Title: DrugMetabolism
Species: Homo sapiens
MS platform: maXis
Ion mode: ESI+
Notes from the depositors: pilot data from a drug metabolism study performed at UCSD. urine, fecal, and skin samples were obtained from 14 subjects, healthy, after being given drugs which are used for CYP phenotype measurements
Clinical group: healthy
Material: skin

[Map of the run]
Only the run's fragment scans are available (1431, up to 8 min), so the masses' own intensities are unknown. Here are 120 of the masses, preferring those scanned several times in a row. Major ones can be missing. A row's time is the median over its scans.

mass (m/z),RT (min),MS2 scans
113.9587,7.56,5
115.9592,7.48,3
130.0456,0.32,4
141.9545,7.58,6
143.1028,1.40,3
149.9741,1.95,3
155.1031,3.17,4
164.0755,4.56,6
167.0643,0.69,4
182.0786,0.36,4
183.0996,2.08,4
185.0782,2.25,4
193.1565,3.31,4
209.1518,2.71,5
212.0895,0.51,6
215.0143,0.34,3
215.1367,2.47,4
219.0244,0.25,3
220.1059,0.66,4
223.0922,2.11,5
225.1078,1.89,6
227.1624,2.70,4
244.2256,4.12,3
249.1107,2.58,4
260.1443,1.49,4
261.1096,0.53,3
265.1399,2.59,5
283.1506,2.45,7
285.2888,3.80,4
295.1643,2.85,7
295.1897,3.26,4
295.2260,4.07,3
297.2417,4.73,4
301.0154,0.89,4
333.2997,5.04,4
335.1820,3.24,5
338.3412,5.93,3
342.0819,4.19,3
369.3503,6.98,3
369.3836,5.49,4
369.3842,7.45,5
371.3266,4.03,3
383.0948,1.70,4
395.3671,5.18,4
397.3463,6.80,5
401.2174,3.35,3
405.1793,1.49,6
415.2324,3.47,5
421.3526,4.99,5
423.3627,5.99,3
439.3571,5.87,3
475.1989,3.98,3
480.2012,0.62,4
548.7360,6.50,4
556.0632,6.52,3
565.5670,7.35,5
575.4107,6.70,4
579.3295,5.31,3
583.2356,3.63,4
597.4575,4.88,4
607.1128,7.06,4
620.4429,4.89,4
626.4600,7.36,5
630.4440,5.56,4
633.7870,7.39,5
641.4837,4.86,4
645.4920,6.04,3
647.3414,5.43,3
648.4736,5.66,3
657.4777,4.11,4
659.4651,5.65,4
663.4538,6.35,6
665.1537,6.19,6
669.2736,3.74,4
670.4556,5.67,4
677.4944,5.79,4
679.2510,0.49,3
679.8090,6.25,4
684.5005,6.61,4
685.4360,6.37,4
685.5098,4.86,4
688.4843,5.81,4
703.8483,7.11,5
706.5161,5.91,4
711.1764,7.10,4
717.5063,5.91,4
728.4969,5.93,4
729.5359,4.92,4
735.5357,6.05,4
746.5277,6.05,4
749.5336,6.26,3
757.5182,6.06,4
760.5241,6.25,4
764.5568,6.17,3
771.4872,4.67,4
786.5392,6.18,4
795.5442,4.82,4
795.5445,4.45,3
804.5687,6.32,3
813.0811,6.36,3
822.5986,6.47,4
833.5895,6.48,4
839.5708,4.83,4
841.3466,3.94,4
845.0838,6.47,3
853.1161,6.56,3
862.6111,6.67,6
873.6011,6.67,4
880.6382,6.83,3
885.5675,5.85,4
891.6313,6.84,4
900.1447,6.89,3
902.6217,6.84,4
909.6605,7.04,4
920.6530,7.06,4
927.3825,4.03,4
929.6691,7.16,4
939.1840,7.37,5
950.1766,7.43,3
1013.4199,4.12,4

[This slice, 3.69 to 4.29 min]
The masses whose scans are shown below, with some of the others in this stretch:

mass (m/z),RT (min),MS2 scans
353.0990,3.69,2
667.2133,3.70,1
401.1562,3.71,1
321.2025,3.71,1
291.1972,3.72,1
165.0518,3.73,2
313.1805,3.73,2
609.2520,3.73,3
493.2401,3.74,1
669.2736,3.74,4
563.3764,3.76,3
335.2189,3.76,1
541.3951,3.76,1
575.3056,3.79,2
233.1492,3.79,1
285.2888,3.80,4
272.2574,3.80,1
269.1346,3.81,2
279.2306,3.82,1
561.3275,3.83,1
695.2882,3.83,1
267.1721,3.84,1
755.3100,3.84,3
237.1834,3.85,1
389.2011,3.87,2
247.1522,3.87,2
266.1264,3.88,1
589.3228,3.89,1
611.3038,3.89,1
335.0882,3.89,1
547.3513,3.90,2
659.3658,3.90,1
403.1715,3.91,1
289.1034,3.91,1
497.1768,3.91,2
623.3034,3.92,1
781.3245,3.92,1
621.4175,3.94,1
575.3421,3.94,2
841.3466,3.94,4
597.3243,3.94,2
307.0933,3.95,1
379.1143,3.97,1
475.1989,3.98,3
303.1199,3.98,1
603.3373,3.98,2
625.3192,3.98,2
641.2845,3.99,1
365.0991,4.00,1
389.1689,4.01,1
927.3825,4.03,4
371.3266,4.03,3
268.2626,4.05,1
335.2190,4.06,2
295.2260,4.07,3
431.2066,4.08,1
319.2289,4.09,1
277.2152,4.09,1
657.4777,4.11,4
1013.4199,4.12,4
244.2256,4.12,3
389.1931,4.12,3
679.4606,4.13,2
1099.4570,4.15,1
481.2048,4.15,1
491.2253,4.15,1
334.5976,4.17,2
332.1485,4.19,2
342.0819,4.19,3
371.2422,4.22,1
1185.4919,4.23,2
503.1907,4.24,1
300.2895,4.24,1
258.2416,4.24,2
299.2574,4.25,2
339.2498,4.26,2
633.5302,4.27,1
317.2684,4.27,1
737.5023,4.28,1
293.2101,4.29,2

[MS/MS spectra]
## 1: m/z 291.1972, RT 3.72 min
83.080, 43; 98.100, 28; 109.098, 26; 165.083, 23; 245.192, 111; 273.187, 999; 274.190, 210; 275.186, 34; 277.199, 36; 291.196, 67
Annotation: Neutral losses: H2O to 273.187, CH2O2 to 245.192. Candidate ion formulas, none certain: C15H31O3S+ 0.09. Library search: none.

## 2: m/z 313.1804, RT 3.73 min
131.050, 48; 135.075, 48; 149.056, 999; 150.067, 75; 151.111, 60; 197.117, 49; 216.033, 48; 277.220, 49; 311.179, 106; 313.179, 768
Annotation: Fragments: 197.117 C11H17O3+, 151.111 C10H15O+, 131.050 C9H7O+. Ion formula probably C20H25O3+. Much of the strong signal is not assigned to this ion.

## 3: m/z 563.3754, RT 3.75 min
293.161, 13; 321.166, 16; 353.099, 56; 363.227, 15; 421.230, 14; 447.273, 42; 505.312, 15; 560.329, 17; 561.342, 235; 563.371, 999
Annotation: Ion formula probably C27H56NaO10+. This ion alone may not settle the call.

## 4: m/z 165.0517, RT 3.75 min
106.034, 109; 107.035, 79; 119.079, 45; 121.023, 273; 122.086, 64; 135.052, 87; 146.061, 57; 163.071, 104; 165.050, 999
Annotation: Ion formula probably C7H10NaO3+. A better scan would help confirm this.

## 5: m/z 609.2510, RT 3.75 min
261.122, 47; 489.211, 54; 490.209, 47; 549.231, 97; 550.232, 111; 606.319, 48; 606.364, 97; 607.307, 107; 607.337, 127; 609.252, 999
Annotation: Neutral losses: C2H4O2 to 549.231. Ion formula probably C28H42NaO13+.

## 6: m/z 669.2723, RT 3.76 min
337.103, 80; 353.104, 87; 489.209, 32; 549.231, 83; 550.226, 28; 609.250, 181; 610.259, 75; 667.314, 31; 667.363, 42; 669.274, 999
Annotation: Neutral losses: C2H4O2 to 609.250, C6H12O6 to 489.209. Formula: undetermined. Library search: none.

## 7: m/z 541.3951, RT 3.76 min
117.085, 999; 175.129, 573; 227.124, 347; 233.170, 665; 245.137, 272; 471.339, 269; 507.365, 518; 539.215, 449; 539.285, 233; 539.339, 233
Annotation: Ion formula probably C27H57O10+. A better scan would help confirm this. Much of the strong signal is not assigned to this ion.

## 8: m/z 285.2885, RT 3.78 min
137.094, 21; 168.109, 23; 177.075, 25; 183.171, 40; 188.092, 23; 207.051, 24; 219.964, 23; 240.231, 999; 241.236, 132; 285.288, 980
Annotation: Neutral losses: C2H7N to 240.231. Likely N-[3-(Dimethylamino)propyl]dodecanamide, CCCCCCCCCCCC(=O)NCCCN(C)C or a close isomer (C17H36N2O, [M+H]+). A better scan would help confirm this.

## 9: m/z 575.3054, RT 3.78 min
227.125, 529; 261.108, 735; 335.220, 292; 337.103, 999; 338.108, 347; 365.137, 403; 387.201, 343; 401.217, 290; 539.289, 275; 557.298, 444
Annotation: Ion formula C28H47O12+; adduct and structure open. A better scan would help confirm this.

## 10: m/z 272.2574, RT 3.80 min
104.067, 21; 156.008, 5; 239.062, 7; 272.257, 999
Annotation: Ion formula probably C16H34NO2+.

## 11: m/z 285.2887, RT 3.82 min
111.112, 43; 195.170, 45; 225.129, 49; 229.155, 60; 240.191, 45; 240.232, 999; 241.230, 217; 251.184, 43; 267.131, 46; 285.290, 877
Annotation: Neutral losses: C2H7N to 240.232. C17H37N2O+; most likely C17H36N2O as [M+H]+. No structure assigned. A better scan would help confirm this.
Chance of each structure for C17H36N2O [M+H]+:
- N-[3-(Dimethylamino)propyl]dodecanamide, CCCCCCCCCCCC(=O)NCCCN(C)C (0.07)
- N-[2-(dimethylamino)ethyl]tridecanamide, CCCCCCCCCCCCC(=O)NCCN(C)C (0.07)
- N-[3-(ethylamino)propyl]dodecanamide, CCCCCCCCCCCC(=O)NCCCNCC (0.03)
- not listed (0.83)

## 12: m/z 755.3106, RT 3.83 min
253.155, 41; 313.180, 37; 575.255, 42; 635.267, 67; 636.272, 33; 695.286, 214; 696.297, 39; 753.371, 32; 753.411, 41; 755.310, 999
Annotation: Neutral losses: C2H4O2 to 695.286. Ion formula probably C34H52NaO17+. A better scan would help confirm this.

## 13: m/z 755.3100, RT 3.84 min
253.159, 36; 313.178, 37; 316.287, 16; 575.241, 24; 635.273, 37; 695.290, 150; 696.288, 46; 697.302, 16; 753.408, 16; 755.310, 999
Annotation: Neutral losses: C2H4O2 to 695.290, C6H12O6 to 575.241. Fragments: 635.273 C32H43O13+, 575.241 C28H40NaO11+, 253.159 C18H21O+. Ion formula probably C34H52NaO17+.

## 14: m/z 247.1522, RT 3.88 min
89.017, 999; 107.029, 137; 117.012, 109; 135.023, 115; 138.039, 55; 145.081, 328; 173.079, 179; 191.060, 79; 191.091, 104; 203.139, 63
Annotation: C12H23O5+; most likely C12H22O5 as [M+H]+. No structure assigned. Much of the strong signal is not assigned to this ion.

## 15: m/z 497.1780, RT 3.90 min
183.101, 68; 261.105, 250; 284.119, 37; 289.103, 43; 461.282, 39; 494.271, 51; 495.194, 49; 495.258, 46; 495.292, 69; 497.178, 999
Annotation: Ion formula C25H30NaO9+; adduct and structure open. A better scan would help confirm this.

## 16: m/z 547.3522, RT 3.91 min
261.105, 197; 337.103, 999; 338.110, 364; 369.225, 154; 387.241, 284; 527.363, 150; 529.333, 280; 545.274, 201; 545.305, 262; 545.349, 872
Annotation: Ion formula probably C28H51O10+. A better scan would help confirm this.

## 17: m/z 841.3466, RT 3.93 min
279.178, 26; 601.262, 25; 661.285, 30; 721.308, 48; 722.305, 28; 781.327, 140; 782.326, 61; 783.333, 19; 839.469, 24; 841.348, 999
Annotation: Neutral losses: C2H4O2 to 781.327, C6H12O6 to 661.285. Formula: undetermined. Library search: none.

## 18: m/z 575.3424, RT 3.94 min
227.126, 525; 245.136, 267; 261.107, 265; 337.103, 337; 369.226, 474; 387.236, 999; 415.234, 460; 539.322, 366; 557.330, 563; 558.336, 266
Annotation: Neutral losses: H2O to 557.330, 2 H2O to 539.322. Peaks explained: 557.330 C29H49O10+, 387.236 C20H35O7+. Ion formula probably C29H51O11+.

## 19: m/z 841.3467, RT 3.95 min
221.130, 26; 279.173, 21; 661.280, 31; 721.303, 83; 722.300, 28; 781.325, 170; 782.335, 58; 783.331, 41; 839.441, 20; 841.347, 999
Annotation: Neutral losses: C2H4O2 to 781.325, C6H12O6 to 661.280. Formula: undetermined. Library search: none.

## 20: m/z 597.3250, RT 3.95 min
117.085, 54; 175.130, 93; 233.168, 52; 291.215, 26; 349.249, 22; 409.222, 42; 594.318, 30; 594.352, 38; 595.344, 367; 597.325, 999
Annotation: Ion formula C29H50NaO11+; adduct and structure open. A better scan would help confirm this.

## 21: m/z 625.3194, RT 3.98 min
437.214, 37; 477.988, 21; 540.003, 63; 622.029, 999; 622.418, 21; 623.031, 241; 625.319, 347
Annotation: Ion formula probably C30H50NaO12+. This ion alone may not settle the call. Much of the strong signal is not assigned to this ion.

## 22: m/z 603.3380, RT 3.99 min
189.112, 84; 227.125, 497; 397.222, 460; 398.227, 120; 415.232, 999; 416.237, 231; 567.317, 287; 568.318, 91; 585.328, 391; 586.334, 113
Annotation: Neutral losses: H2O to 585.328, 2 H2O to 567.317. Assigned product ions: 585.328 C30H49O11+, 567.317 C30H47O10+, 415.232 C21H35O8+, 397.222 C21H33O7+, 227.125 C12H19O4+, 189.112 C9H17O4+. Ion formula probably C30H51O12+.

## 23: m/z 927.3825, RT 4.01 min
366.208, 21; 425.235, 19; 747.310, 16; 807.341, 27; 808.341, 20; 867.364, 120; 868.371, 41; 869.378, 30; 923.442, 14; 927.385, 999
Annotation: Neutral losses: C2H4O2 to 867.364, C6H12O6 to 747.310. Formula: undetermined. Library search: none.

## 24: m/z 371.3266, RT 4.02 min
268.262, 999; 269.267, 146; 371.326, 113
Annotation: Ion formula probably C21H43N2O3+.

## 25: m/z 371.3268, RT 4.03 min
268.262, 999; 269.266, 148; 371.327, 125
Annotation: Ion formula probably C21H43N2O3+.

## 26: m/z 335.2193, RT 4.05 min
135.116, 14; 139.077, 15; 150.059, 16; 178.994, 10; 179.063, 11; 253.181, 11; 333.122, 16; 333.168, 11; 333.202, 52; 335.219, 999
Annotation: Ion formula probably C18H32NaO4+. A better scan would help confirm this.

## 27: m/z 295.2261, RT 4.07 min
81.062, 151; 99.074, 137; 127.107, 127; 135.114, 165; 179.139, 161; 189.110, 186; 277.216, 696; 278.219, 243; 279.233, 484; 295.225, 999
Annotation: Neutral losses: H2O to 277.216. Ion formula C18H31O3+; adduct and structure open.

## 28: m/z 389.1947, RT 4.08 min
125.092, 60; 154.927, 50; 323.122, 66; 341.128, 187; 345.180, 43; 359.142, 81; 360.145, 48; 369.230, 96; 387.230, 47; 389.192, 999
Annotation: Ion formula probably C20H30NaO6+. A better scan would help confirm this.

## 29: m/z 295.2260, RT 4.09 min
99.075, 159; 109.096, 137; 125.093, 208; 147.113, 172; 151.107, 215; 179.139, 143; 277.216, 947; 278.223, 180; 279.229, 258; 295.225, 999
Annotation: Neutral losses: H2O to 277.216. Ion formula C18H31O3+; adduct and structure open.

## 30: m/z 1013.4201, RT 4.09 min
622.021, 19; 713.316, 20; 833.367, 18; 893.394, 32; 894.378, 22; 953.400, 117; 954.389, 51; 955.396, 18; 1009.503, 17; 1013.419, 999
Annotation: Neutral losses: C2H4O2 to 953.400. Ion formula probably C46H70NaO23+. A better scan would help confirm this.

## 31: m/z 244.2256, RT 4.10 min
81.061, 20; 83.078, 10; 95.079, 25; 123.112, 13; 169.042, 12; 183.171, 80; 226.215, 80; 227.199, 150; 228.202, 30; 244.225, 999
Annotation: Neutral losses: NH3 to 227.199, H2O to 226.215. Ion formula C14H30NO2+; adduct and structure open. A better scan would help confirm this.
Chance of each structure:
- N-lauroylethanolamine, CCCCCCCCCCCC(=O)NCCO as [M+H]+ (0.09)
- delta-Tetradecalactone, CCCCCCCCCC1CCCC(=O)O1 as [M+NH4]+ (0.04)
- 6-hydroxy-2,4,6,8-tetramethyl-9-(methylamino)nonanal, CNCC(C)CC(C)(O)CC(C)CC(C)C=O as [M+H]+ (0.04)
- not listed (0.83)

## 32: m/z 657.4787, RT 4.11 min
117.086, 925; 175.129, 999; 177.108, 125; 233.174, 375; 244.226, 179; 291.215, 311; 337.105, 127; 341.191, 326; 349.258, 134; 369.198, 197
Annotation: Ion formula C33H69O12+; adduct and structure open. A better scan would help confirm this. Much of the strong signal is not assigned to this ion.

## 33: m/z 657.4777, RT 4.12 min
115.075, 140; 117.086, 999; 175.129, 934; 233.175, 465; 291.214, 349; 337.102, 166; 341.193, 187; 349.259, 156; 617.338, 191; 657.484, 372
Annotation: Ion formula probably C33H69O12+. Much of the strong signal is not assigned to this ion.

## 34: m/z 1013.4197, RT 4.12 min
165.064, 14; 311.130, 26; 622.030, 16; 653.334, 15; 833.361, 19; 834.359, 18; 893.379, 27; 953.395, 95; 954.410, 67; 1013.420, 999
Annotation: Neutral losses: C2H4O2 to 953.395, C6H12O6 to 833.361. Ion formula probably C46H70NaO23+.

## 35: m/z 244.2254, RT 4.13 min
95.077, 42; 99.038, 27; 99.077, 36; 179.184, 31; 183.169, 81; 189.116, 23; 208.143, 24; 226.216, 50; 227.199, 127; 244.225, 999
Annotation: Neutral losses: NH3 to 227.199, H2O to 226.216. Peaks explained: 227.199 C14H27O2+, 226.216 C14H28NO+. C14H30NO2+; most likely C14H29NO2 as [M+H]+. No structure assigned.

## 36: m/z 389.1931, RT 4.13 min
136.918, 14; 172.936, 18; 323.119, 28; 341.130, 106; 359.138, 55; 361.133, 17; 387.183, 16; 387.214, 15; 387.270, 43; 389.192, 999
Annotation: Ion formula probably C20H30NaO6+. A better scan would help confirm this.

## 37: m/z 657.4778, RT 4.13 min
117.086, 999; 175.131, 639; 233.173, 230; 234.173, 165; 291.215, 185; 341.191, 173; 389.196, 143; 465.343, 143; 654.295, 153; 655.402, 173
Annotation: Fragments: 233.173 C12H25O4+, 175.131 C9H19O3+. Ion formula probably C33H69O12+. Much of the strong signal is not assigned to this ion.

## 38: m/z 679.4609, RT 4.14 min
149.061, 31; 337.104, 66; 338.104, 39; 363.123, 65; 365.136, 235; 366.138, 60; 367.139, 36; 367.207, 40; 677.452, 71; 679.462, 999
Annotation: Ion formula probably C33H68NaO12+. This ion alone may not settle the call.

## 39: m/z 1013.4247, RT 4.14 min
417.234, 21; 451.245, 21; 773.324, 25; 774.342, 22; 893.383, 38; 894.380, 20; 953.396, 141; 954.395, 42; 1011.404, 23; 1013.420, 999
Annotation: Neutral losses: C2H4O2 to 953.396. Ion formula probably C46H70NaO23+. A better scan would help confirm this.

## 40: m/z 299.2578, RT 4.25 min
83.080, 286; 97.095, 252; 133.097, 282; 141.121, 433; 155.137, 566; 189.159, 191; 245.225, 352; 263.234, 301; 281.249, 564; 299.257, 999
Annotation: Neutral losses: 2 H2O to 263.234, 3 H2O to 245.225. Assigned product ions: 281.249 C18H33O2+, 263.234 C18H31O+, 245.225 C18H29+. Ion formula probably C18H35O3+. Much of the strong signal is not assigned to this ion.

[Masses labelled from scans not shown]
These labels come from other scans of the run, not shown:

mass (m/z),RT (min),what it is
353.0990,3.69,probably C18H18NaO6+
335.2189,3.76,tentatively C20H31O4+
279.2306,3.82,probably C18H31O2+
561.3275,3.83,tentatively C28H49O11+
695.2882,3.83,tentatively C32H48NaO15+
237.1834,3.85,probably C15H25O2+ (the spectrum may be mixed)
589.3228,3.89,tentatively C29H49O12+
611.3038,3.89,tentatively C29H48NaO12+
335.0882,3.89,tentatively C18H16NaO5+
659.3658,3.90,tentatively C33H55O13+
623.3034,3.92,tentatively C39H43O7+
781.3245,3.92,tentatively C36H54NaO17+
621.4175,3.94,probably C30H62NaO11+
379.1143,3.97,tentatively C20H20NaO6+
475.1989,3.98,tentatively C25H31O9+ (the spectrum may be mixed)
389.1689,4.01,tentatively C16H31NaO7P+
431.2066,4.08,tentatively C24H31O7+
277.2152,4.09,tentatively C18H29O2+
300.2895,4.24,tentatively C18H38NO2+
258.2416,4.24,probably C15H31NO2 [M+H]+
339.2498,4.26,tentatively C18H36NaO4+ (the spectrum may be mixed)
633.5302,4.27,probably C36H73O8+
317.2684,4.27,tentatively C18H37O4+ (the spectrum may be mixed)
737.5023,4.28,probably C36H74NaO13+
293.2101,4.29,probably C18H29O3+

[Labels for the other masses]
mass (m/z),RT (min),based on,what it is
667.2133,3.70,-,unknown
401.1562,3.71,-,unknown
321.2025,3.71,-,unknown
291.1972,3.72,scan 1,unknown
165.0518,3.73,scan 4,tentatively C7H10NaO3+
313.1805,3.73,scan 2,tentatively C20H25O3+ (the spectrum may be mixed)
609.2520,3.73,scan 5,tentatively C28H42NaO13+
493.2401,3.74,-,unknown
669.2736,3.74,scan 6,unknown
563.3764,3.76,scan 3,tentatively C27H56NaO10+
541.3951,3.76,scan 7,tentatively C27H57O10+ (the spectrum may be mixed)
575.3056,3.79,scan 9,probably C28H47O12+
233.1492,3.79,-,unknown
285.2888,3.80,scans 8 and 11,"likely N-[3-(Dimethylamino)propyl]dodecanamide or an isomer, C17H36N2O [M+H]+, usually a lab contaminant"
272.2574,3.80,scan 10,tentatively C16H34NO2+
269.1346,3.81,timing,probably [M+Na]+ of the molecule that gives 247.1522 (C12H22O5)
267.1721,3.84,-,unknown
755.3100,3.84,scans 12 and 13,tentatively C34H52NaO17+
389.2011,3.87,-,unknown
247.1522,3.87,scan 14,probably C12H22O5 [M+H]+ (the spectrum may be mixed)
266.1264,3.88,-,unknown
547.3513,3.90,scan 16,tentatively C28H51O10+
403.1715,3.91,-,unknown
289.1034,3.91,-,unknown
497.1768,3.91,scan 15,probably C25H30NaO9+
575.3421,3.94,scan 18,tentatively C29H51O11+
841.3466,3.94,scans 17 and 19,unknown
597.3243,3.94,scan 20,probably C29H50NaO11+
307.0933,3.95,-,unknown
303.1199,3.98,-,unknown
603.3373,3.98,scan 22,tentatively C30H51O12+
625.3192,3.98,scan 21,tentatively C30H50NaO12+ (the spectrum may be mixed)
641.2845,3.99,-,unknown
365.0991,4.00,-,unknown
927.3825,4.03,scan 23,unknown
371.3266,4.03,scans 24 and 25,tentatively C21H43N2O3+
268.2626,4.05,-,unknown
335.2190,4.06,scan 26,tentatively C18H32NaO4+
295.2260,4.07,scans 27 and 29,probably C18H31O3+
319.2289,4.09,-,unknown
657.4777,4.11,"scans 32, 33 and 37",probably C33H69O12+ (the spectrum may be mixed)
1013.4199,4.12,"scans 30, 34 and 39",tentatively C46H70NaO23+
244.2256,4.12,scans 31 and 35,probably C14H29NO2 [M+H]+
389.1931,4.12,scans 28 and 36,tentatively C20H30NaO6+
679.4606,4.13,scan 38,tentatively C33H68NaO12+
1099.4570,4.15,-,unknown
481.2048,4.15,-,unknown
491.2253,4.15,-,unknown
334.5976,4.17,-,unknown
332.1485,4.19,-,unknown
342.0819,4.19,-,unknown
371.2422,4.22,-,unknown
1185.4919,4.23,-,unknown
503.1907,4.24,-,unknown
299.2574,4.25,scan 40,tentatively C18H35O3+ (the spectrum may be mixed)

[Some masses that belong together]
- At 3.87 min, 2 masses probably come from one molecule, C12H22O5: 247.1522 [M+H]+ and 269.1346 [M+Na]+.